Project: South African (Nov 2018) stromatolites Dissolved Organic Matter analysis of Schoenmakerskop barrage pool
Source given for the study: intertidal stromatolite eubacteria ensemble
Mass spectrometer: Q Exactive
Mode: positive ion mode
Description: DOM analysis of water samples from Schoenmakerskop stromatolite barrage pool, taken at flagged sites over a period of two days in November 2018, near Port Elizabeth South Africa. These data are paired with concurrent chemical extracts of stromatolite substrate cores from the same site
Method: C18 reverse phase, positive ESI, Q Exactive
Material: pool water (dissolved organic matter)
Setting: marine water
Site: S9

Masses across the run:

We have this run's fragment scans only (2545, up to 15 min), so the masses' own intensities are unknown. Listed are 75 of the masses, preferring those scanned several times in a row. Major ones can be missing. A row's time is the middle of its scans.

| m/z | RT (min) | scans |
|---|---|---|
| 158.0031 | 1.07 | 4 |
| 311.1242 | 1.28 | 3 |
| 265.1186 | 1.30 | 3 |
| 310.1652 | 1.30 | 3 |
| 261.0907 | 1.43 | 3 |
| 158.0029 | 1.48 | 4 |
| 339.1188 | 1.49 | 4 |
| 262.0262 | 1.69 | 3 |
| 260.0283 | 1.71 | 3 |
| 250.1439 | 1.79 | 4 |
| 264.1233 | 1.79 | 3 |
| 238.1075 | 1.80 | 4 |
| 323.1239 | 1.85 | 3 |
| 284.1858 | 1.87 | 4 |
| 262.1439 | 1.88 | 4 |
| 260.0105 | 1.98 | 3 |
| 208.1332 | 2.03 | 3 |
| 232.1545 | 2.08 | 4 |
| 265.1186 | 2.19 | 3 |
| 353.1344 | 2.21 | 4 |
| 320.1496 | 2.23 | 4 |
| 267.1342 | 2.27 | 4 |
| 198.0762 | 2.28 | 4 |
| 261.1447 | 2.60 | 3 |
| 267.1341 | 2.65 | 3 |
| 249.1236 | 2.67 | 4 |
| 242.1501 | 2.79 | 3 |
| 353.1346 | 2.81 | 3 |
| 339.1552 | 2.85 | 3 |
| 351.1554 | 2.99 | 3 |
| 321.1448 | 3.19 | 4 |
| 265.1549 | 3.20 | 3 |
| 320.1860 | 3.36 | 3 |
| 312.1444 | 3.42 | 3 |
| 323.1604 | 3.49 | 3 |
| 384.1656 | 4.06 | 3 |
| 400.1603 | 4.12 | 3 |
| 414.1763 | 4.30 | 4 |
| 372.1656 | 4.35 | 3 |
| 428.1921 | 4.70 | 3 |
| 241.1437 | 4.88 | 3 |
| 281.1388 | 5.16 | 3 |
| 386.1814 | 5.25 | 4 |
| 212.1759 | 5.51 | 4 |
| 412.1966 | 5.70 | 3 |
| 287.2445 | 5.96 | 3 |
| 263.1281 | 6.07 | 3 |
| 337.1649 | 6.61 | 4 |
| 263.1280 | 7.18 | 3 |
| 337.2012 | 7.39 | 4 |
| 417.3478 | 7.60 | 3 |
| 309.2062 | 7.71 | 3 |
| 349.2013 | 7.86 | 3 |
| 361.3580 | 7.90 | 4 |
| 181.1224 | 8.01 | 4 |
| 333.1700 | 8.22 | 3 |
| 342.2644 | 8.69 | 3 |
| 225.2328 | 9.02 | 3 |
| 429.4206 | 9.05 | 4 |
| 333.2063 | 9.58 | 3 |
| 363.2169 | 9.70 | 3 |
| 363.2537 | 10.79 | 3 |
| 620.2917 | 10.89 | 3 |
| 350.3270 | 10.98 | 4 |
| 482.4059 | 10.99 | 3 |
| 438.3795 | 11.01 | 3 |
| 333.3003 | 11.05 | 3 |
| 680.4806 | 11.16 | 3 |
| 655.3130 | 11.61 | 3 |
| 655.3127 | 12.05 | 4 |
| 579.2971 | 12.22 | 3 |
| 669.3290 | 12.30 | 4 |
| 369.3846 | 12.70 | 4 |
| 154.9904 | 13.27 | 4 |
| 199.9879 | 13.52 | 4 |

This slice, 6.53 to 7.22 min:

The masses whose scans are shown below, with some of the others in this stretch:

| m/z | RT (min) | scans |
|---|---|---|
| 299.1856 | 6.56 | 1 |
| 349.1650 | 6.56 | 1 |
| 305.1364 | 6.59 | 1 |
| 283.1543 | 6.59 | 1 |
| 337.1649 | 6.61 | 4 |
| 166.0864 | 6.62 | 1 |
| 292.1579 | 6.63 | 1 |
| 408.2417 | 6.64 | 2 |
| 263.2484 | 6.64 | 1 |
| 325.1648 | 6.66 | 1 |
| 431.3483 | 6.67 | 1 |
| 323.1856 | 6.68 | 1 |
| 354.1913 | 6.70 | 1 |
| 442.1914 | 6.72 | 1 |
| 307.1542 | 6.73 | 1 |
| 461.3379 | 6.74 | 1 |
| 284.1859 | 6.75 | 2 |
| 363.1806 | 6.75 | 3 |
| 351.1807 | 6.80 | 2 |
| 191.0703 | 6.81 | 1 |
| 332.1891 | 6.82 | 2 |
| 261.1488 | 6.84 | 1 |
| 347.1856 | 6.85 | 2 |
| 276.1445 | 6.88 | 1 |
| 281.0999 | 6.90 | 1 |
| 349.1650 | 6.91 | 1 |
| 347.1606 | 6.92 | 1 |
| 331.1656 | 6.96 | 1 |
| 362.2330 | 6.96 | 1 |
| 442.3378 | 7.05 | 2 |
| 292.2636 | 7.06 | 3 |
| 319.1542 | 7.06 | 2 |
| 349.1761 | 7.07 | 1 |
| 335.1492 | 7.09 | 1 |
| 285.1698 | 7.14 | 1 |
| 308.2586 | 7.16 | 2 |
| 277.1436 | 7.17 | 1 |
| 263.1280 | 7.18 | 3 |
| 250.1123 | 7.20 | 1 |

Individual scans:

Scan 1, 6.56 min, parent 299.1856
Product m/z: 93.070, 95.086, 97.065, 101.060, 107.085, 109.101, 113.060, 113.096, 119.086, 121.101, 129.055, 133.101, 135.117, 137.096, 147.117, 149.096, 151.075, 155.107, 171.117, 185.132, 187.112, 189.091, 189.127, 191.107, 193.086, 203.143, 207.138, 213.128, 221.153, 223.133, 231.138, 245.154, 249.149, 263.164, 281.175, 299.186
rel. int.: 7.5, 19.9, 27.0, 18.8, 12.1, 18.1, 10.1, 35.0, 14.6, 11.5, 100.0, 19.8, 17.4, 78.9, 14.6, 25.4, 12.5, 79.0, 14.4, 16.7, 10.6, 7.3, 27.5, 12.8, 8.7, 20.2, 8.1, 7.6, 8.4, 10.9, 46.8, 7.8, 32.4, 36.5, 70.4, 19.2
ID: Composition C16H27O5+; not identified further.
Fragment ions:
299.186: C16H27O5+ precursor
281.175: C16H25O4+ (loss of H2O)
263.164: C16H23O3+ (loss of 2 H2O)
249.149: C15H21O3+
245.154: C16H21O2+ (loss of 3 H2O)
231.138: C15H19O2+
223.133: C13H19O3+ (loss of C3H8O2)
221.153: C14H21O2+ (loss of C2H6O3)
213.128: C15H17O+
207.138: C13H19O2+ (loss of C3H8O3)
203.143: C14H19O+
189.127: C13H17O+
187.112: C13H15O+
185.132: C14H17+
171.117: C13H15+
155.107: C9H15O2+
151.075: C9H11O2+
149.096: C10H13O+
147.117: C11H15+
137.096: C9H13O+
135.117: C10H15+
133.101: C10H13+
129.055: C6H9O3+
121.101: C9H13+
119.086: C9H11+
113.096: C7H13O+
113.060: C6H9O2+
109.101: C8H13+
107.085: C8H11+
101.060: C5H9O2+
97.065: C6H9O+
95.086: C7H11+
93.070: C7H9+

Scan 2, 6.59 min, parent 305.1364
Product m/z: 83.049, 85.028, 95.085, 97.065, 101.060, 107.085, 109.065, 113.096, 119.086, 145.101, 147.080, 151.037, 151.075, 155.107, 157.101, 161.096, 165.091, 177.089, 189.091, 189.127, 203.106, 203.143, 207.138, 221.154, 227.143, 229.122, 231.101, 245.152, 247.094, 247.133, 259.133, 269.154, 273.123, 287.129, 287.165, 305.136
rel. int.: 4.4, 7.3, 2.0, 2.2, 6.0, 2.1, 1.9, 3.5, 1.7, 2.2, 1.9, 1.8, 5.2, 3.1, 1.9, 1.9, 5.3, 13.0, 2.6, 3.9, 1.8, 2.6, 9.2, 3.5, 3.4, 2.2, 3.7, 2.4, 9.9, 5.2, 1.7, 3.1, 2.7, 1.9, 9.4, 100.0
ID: Likely formula C15H22O5 ([M+Na]+, ion C15H22NaO5+).
Fragment ions:
305.136: C15H22NaO5+ precursor
247.133: C15H19O3+
247.094: C12H16NaO4+ (loss of C3H6O)
231.101: C14H15O3+
229.122: C15H17O2+
221.154: C14H21O2+ (loss of CHNaO3)
207.138: C13H19O2+ (loss of C2H3NaO3)
203.143: C14H19O+
203.106: C13H15O2+
189.127: C13H17O+
189.091: C12H13O2+
177.089: C9H14NaO2+
165.091: C10H13O2+
161.096: C11H13O+
157.101: C12H13+
155.107: C9H15O2+
151.075: C9H11O2+
151.037: C6H8NaO3+
147.080: C10H11O+
145.101: C11H13+
119.086: C9H11+
113.096: C7H13O+
109.065: C7H9O+
107.085: C8H11+
101.060: C5H9O2+
97.065: C6H9O+
95.085: C7H11+
85.028: C4H5O2+
83.049: C5H7O+

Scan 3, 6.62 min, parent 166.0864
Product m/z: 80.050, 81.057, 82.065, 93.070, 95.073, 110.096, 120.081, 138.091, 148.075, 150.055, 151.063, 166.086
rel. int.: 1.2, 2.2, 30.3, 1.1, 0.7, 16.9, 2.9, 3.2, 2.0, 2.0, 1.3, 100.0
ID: Composition C9H12NO2+; not identified further.
Fragment ions:
166.086: C9H12NO2+ precursor
150.055: C8H8NO2+ (loss of CH4)
148.075: C9H10NO+ (loss of H2O)
138.091: C8H12NO+ (loss of CO)
120.081: C8H10N+ (loss of CH2O2)
110.096: C7H12N+ (loss of C2O2)
82.065: C5H8N+ (loss of C4H4O2)

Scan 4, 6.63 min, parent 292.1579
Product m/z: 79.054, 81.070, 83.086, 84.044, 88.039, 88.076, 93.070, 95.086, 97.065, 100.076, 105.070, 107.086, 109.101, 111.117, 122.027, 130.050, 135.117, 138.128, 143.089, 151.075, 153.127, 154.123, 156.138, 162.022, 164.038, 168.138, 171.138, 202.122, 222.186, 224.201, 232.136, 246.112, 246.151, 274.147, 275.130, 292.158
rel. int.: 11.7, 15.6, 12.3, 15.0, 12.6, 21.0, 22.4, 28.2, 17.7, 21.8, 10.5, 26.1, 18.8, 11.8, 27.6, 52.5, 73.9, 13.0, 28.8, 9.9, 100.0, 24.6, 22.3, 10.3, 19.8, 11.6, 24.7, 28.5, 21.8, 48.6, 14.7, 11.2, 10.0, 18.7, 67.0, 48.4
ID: Likely formula C13H25NO4S ([M+H]+, ion C13H26NO4S+). Likely class: Carboxylic acids and derivatives.
Fragment ions:
292.158: C13H26NO4S+ precursor
275.130: C13H23O4S+ (loss of NH3)
274.147: C13H24NO3S+ (loss of H2O)
246.151: C12H24NO2S+ (loss of CH2O2)
232.136: C11H22NO2S+ (loss of C2H4O2)
202.122: C13H16NO+
171.138: C10H19O2+
168.138: C10H18NO+
164.038: C5H10NO3S+
162.022: C5H8NO3S+
156.138: C9H18NO+
154.123: C9H16NO+
153.127: C10H17O+
151.075: C9H11O2+
143.089: C8H15S+
138.128: C9H16N+
135.117: C10H15+
130.050: C5H8NO3+
122.027: C3H8NO2S+
111.117: C8H15+
109.101: C8H13+
107.086: C8H11+
105.070: C8H9+
100.076: C5H10NO+
97.065: C6H9O+
95.086: C7H11+
93.070: C7H9+
88.076: C4H10NO+
88.039: C3H6NO2+
84.044: C4H6NO+
83.086: C6H11+
81.070: C6H9+
79.054: C6H7+

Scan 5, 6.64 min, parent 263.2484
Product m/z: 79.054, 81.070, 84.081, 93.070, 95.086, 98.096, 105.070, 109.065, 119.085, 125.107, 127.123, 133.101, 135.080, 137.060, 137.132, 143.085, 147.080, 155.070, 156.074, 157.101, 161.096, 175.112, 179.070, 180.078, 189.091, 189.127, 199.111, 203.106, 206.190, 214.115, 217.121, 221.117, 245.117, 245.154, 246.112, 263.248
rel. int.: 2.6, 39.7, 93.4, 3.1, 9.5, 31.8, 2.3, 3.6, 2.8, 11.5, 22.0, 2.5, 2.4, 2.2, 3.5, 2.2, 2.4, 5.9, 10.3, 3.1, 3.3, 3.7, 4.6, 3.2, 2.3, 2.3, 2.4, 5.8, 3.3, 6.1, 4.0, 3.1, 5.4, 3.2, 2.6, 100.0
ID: Composition C17H31N2+; not identified further.
Fragment ions:
263.248: C17H31N2+ precursor
127.123: C7H15N2+
125.107: C7H13N2+
98.096: C6H12N+
95.086: C7H11+
84.081: C5H10N+
81.070: C6H9+

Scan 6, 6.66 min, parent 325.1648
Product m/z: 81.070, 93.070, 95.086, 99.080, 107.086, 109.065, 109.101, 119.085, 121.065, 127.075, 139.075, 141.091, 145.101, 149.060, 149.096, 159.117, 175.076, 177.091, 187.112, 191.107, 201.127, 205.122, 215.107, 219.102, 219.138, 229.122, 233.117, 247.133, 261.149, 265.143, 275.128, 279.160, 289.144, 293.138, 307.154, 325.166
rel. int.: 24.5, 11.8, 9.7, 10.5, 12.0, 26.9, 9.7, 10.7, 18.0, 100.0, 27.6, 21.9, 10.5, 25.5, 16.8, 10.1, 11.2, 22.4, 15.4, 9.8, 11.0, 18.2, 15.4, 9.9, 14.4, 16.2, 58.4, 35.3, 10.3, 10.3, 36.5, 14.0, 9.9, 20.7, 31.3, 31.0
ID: Likely formula C17H24O6 ([M+H]+, ion C17H25O6+).
Fragment ions:
325.166: C17H25O6+ precursor
307.154: C17H23O5+ (loss of H2O)
293.138: C16H21O5+ (loss of CH4O)
289.144: C17H21O4+ (loss of 2 H2O)
279.160: C16H23O4+ (loss of CH2O2)
275.128: C16H19O4+
265.143: C15H21O4+ (loss of C2H4O2)
261.149: C16H21O3+ (loss of CH2O2 + H2O)
247.133: C15H19O3+ (loss of C2H6O3)
233.117: C14H17O3+ (loss of C3H8O3)
229.122: C15H17O2+
219.138: C14H19O2+
219.102: C13H15O3+
215.107: C14H15O2+
205.122: C13H17O2+
201.127: C14H17O+
191.107: C12H15O2+
187.112: C13H15O+
177.091: C11H13O2+
175.076: C11H11O2+
159.117: C12H15+
149.096: C10H13O+
149.060: C9H9O2+
145.101: C11H13+
141.091: C8H13O2+
139.075: C8H11O2+
127.075: C7H11O2+
121.065: C8H9O+
119.085: C9H11+
109.101: C8H13+
109.065: C7H9O+
107.086: C8H11+
99.080: C6H11O+
95.086: C7H11+
93.070: C7H9+
81.070: C6H9+

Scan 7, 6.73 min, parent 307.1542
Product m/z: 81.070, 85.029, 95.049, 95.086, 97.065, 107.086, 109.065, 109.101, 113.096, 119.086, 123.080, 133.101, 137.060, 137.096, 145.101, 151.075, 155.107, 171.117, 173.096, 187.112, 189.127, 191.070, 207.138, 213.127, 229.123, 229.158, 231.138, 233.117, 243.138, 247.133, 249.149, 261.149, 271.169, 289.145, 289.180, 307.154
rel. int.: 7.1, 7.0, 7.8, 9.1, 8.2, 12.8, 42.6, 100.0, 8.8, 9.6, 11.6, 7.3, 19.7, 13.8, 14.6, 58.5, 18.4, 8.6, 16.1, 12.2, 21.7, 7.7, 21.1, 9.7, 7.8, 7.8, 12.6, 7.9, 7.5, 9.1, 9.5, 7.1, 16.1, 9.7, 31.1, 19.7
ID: Comes out with scan 6, and the two masses fit one molecule, C17H24O6, as [M+H]+ there and [M+H-H2O]+ here. That would make the ion C17H23O5+.
Ranked candidates for C17H22O5 [M+H]+:
9% Tenulin, CC1CC2OC(=O)C3(C)C2C(OC3(C)O)C2(C)C(=O)C=CC12
4% Arnicolide A, CC(=O)OC1C2C(CC(C)C3C=CC(=O)C31C)OC(=O)C2C
87% not listed
Fragment ions:
307.154: C17H23O5+ precursor
261.149: C16H21O3+ (loss of CH2O2)
249.149: C15H21O3+ (loss of C2H2O2)
247.133: C15H19O3+ (loss of C2H4O2)
243.138: C16H19O2+ (loss of CH2O2 + H2O)
233.117: C14H17O3+ (loss of C3H6O2)
231.138: C15H19O2+ (loss of C2H4O3)
229.158: C16H21O+ (loss of CH2O4)
229.123: C15H17O2+ (loss of C2H6O3)
213.127: C15H17O+ (loss of C2H6O4)
207.138: C13H19O2+
191.070: C11H11O3+
189.127: C13H17O+
187.112: C13H15O+
173.096: C12H13O+
171.117: C13H15+
155.107: C9H15O2+
151.075: C9H11O2+
145.101: C11H13+
137.096: C9H13O+
137.060: C8H9O2+
133.101: C10H13+
123.080: C8H11O+
119.086: C9H11+
113.096: C7H13O+
109.101: C8H13+
109.065: C7H9O+
107.086: C8H11+
97.065: C6H9O+
95.086: C7H11+
95.049: C6H7O+
85.029: C4H5O2+
81.070: C6H9+

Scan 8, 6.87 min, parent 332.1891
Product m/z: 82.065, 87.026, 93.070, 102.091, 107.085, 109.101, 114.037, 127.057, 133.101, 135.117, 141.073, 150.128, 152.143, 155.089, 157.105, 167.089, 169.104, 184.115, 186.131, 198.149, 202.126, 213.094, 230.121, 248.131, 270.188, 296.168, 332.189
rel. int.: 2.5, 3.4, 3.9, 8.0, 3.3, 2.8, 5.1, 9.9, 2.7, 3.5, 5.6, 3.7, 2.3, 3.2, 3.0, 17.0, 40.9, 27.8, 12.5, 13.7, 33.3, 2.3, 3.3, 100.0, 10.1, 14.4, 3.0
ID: Likely formula C16H29NO4S ([M+H]+, ion C16H30NO4S+).
Fragment ions:
332.189: C16H30NO4S+ precursor
296.168: C16H26NO2S+ (loss of 2 H2O)
270.188: C15H28NOS+ (loss of CH2O3)
248.131: C11H22NO3S+ (loss of C5H8O)
202.126: C10H20NOS+
198.149: C11H20NO2+
186.131: C10H20NS+
184.115: C10H18NS+
169.104: C10H17S+
167.089: C10H15S+
141.073: C8H13S+
127.057: C7H11S+
114.037: C5H8NS+
102.091: C5H12NO+

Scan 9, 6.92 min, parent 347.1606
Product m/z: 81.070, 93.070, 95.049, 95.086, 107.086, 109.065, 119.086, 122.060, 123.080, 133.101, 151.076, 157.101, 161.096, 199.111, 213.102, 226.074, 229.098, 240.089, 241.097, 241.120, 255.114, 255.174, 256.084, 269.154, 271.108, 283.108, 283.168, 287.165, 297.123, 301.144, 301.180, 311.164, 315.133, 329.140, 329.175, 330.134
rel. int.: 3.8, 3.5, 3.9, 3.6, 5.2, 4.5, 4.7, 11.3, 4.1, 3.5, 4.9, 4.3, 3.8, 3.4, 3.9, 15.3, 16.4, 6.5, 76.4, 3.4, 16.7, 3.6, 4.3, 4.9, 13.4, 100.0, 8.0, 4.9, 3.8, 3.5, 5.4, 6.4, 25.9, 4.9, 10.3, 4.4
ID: Likely formula C18H22N2O5 ([M+H]+, ion C18H23N2O5+).
Fragment ions:
330.134: C18H20NO5+ (loss of NH3)
315.133: C17H19N2O4+ (loss of CH4O)
283.108: C16H15N2O3+
271.108: C15H15N2O3+ (loss of C3H8O2)
241.097: C14H13N2O2+
229.098: C13H13N2O2+
226.074: C13H10N2O2+•
157.101: C12H13+
151.076: C9H11O2+
123.080: C8H11O+
122.060: C7H8NO+
119.086: C9H11+
109.065: C7H9O+
107.086: C8H11+

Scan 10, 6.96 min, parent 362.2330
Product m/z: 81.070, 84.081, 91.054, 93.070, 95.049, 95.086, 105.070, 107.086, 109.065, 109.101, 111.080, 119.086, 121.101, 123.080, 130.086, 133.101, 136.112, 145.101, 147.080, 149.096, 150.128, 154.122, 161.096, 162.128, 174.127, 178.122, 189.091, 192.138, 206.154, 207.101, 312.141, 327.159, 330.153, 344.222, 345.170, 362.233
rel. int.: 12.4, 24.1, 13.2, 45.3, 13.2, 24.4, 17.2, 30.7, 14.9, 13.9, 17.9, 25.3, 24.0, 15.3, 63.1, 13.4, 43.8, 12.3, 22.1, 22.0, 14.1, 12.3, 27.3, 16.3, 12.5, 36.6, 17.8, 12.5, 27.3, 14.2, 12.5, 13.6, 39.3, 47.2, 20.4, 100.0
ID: Likely formula C21H31NO4 ([M+H]+, ion C21H32NO4+).
Fragment ions:
362.233: C21H32NO4+ precursor
344.222: C21H30NO3+ (loss of H2O)
207.101: C12H15O3+
206.154: C13H20NO+
192.138: C12H18NO+
189.091: C12H13O2+
178.122: C11H16NO+
174.127: C12H16N+
162.128: C11H16N+
161.096: C11H13O+
154.122: C9H16NO+
150.128: C10H16N+
149.096: C10H13O+
147.080: C10H11O+
145.101: C11H13+
136.112: C9H14N+
133.101: C10H13+
130.086: C6H12NO2+
123.080: C8H11O+
121.101: C9H13+
119.086: C9H11+
111.080: C7H11O+
109.101: C8H13+
109.065: C7H9O+
107.086: C8H11+
105.070: C8H9+
95.086: C7H11+
95.049: C6H7O+
93.070: C7H9+
91.054: C7H7+
84.081: C5H10N+
81.070: C6H9+

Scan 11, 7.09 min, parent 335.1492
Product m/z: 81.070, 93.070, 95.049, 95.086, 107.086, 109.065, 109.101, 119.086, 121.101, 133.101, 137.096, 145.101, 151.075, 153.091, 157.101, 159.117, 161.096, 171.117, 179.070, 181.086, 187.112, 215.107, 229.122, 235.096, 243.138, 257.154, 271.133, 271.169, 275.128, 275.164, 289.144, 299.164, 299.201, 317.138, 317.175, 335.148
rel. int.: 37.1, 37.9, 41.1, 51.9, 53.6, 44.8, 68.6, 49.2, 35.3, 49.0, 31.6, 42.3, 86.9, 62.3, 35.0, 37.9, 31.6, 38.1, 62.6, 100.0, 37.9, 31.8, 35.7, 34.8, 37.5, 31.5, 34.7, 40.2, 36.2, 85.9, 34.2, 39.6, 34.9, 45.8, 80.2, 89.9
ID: Composition C18H23O6+; not identified further.
Fragment ions:
335.148: C18H23O6+ precursor
317.138: C18H21O5+ (loss of H2O)
289.144: C17H21O4+ (loss of CH2O2)
275.128: C16H19O4+ (loss of C2H4O2)
271.133: C17H19O3+ (loss of CH2O2 + H2O)
257.154: C17H21O2+ (loss of CH2O4)
243.138: C16H19O2+ (loss of C2H4O4)
235.096: C13H15O4+
229.122: C15H17O2+
215.107: C14H15O2+
187.112: C13H15O+
181.086: C10H13O3+
179.070: C10H11O3+
171.117: C13H15+
161.096: C11H13O+
159.117: C12H15+
157.101: C12H13+
153.091: C9H13O2+
151.075: C9H11O2+
145.101: C11H13+
137.096: C9H13O+
133.101: C10H13+
121.101: C9H13+
119.086: C9H11+
109.101: C8H13+
109.065: C7H9O+
107.086: C8H11+
95.086: C7H11+
95.049: C6H7O+
93.070: C7H9+
81.070: C6H9+

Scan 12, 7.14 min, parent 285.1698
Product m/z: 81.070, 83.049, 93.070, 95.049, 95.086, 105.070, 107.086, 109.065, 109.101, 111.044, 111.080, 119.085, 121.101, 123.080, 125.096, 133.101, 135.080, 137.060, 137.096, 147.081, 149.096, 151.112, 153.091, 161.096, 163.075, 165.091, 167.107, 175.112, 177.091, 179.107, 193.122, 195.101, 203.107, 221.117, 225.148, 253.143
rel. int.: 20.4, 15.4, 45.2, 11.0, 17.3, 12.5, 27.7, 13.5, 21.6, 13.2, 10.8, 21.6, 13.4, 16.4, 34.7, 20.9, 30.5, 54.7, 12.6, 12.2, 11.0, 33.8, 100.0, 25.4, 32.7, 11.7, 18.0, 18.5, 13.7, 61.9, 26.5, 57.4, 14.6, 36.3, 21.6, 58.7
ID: Likely formula C15H24O5 ([M+H]+, ion C15H25O5+).
Fragment ions:
253.143: C14H21O4+ (loss of CH4O)
225.148: C13H21O3+ (loss of C2H4O2)
221.117: C13H17O3+
203.107: C13H15O2+
195.101: C11H15O3+ (loss of C4H10O2)
193.122: C12H17O2+ (loss of C3H8O3)
179.107: C11H15O2+
175.112: C12H15O+
167.107: C10H15O2+
165.091: C10H13O2+
153.091: C9H13O2+
151.112: C10H15O+
149.096: C10H13O+
147.081: C10H11O+
137.096: C9H13O+
137.060: C8H9O2+
135.080: C9H11O+
133.101: C10H13+
125.096: C8H13O+
123.080: C8H11O+
121.101: C9H13+
119.085: C9H11+
111.080: C7H11O+
111.044: C6H7O2+
109.101: C8H13+
109.065: C7H9O+
107.086: C8H11+
105.070: C8H9+
95.086: C7H11+
95.049: C6H7O+
93.070: C7H9+
83.049: C5H7O+
81.070: C6H9+

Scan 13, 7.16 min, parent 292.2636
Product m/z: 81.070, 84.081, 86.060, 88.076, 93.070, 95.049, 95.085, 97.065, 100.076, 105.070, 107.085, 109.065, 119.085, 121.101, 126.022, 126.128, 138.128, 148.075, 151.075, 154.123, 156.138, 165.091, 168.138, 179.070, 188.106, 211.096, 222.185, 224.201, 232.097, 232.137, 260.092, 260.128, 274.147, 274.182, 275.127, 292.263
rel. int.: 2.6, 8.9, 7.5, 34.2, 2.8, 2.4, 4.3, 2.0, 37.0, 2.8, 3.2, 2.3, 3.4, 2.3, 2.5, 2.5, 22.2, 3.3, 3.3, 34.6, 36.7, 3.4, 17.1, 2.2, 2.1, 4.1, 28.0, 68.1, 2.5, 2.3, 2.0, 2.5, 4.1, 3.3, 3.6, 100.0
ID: Composition C19H34NO+; not identified further.
Fragment ions:
292.263: C19H34NO+ precursor
224.201: C14H26NO+ (loss of C5H8)
222.185: C14H24NO+ (loss of C5H10)
168.138: C10H18NO+
156.138: C9H18NO+
154.123: C9H16NO+
138.128: C9H16N+
119.085: C9H11+
107.085: C8H11+
105.070: C8H9+
100.076: C5H10NO+
95.085: C7H11+
93.070: C7H9+
88.076: C4H10NO+
86.060: C4H8NO+
84.081: C5H10N+

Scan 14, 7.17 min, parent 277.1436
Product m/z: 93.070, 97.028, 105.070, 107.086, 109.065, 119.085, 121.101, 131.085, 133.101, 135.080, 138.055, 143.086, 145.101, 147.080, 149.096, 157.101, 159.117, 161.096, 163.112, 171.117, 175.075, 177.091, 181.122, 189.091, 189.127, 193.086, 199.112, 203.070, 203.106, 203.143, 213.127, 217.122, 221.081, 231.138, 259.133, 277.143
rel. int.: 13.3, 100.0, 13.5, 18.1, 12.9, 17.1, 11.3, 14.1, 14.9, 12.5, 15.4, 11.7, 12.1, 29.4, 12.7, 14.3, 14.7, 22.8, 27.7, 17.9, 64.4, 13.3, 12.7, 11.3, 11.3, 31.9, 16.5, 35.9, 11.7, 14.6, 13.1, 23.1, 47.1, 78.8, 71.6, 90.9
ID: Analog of Terrecyclic Acid (C=C1C(=O)CC2C3CCC(C(=O)O)C12CC3(C)C); mass difference +27.9949, +CO. Ion C16H21O4+, neutral C16H20O4. The formula is firmer than the structure.
Fragment ions:
277.143: C16H21O4+ precursor
259.133: C16H19O3+ (loss of H2O)
231.138: C15H19O2+ (loss of CH2O2)
221.081: C12H13O4+ (loss of C4H8)
217.122: C14H17O2+ (loss of C2H4O2)
213.127: C15H17O+ (loss of CH2O2 + H2O)
203.143: C14H19O+ (loss of C2H2O3)
203.106: C13H15O2+ (loss of C3H6O2)
203.070: C12H11O3+ (loss of C4H10O)
199.112: C14H15O+ (loss of C2H6O3)
193.086: C11H13O3+ (loss of C5H8O)
189.127: C13H17O+ (loss of C3H4O3)
189.091: C12H13O2+ (loss of C4H8O2)
177.091: C11H13O2+
175.075: C11H11O2+
171.117: C13H15+
163.112: C11H15O+
161.096: C11H13O+
159.117: C12H15+
157.101: C12H13+
149.096: C10H13O+
147.080: C10H11O+
145.101: C11H13+
143.086: C11H11+
135.080: C9H11O+
133.101: C10H13+
131.085: C10H11+
121.101: C9H13+
119.085: C9H11+
109.065: C7H9O+
107.086: C8H11+
105.070: C8H9+
93.070: C7H9+

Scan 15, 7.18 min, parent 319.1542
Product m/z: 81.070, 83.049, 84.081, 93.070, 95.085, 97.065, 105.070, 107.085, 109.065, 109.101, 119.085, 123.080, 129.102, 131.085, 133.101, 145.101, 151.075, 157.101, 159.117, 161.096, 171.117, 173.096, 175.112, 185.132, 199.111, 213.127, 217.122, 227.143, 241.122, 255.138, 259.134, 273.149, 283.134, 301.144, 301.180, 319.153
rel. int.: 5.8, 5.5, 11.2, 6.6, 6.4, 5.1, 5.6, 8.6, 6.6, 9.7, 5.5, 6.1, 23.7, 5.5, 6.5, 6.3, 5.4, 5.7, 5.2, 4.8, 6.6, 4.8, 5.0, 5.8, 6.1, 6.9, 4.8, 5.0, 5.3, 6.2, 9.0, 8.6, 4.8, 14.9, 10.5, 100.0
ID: Precursor loses H2O to 301.144, CH2O2 to 273.149, C2H4O2 to 259.134, CH2O2 + H2O to 255.138. By mass alone: 171.117 C13H15+, 159.117 C12H15+, 157.101 C12H13+, 151.075 C9H11O2+, 145.101 C11H13+, 133.101 C10H13+, 131.085 C10H11+, 129.102 C6H13N2O+, 123.080 C8H11O+, 119.085 C9H11+, 109.101 C8H13+, 109.065 C7H9O+, 107.085 C8H11+, 105.070 C8H9+, 97.065 C6H9O+, 95.085 C7H11+, 93.070 C7H9+, 84.081 C5H10N+, 83.049 C5H7O+, 81.070 C6H9+. Commonly read as 84.081 (lysine or pipecolate immonium), though other structures fit.

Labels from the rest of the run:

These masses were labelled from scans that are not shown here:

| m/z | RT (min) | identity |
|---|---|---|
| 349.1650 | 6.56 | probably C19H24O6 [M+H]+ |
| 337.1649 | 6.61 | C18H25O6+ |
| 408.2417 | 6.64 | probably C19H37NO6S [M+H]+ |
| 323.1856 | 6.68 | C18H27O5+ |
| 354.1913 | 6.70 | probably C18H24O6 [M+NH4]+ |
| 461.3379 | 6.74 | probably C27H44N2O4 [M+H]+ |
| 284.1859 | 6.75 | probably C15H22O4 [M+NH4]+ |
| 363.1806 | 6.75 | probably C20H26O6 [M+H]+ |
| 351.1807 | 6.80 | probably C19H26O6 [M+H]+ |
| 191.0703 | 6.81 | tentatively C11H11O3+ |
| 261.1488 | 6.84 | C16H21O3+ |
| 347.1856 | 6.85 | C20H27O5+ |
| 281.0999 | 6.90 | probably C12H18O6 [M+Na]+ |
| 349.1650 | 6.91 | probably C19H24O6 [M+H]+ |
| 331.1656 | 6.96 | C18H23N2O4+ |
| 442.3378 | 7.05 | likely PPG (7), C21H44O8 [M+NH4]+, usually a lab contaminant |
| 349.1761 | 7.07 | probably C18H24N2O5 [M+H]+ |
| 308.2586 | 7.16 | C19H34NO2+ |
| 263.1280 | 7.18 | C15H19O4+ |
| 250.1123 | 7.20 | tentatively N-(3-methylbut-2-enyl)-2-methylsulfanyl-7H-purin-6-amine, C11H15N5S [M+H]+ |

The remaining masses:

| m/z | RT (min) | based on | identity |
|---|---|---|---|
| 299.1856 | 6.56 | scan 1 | C16H27O5+ |
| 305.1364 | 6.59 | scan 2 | probably C15H22O5 [M+Na]+ |
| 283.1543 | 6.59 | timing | probably [M+H]+ of the molecule that gives 305.1364 (C15H22O5) |
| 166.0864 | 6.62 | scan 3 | C9H12NO2+ |
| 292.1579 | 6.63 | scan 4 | probably C13H25NO4S [M+H]+ |
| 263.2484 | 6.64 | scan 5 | C17H31N2+ |
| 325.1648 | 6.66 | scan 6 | probably C17H24O6 [M+H]+ |
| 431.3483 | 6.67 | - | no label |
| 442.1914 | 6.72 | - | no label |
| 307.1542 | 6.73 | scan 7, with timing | probably [M+H-H2O]+ of the molecule that gives 325.1648 (C17H24O6) |
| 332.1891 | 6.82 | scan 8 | probably C16H29NO4S [M+H]+ |
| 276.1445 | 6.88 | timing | probably [M+NH4]+ of the molecule that gives 281.0999 (C12H18O6) |
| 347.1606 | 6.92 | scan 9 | probably C18H22N2O5 [M+H]+ |
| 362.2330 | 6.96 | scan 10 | probably C21H31NO4 [M+H]+ |
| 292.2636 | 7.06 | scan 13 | C19H34NO+ |
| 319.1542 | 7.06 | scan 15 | no label |
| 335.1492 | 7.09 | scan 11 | C18H23O6+ |
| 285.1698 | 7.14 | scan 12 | probably C15H24O5 [M+H]+ |
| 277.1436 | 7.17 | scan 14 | C16H21O4+ |

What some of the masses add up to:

- At 6.59 min, 2 masses probably come from one molecule, C15H22O5: 305.1364 [M+Na]+ and 283.1543 [M+H]+.
- At 6.66 min, 2 masses probably come from one molecule, C17H24O6: 325.1648 [M+H]+ and 307.1542 [M+H-H2O]+.
- At 6.90 min, 2 masses probably come from one molecule, C12H18O6: 281.0999 [M+Na]+ and 276.1445 [M+NH4]+.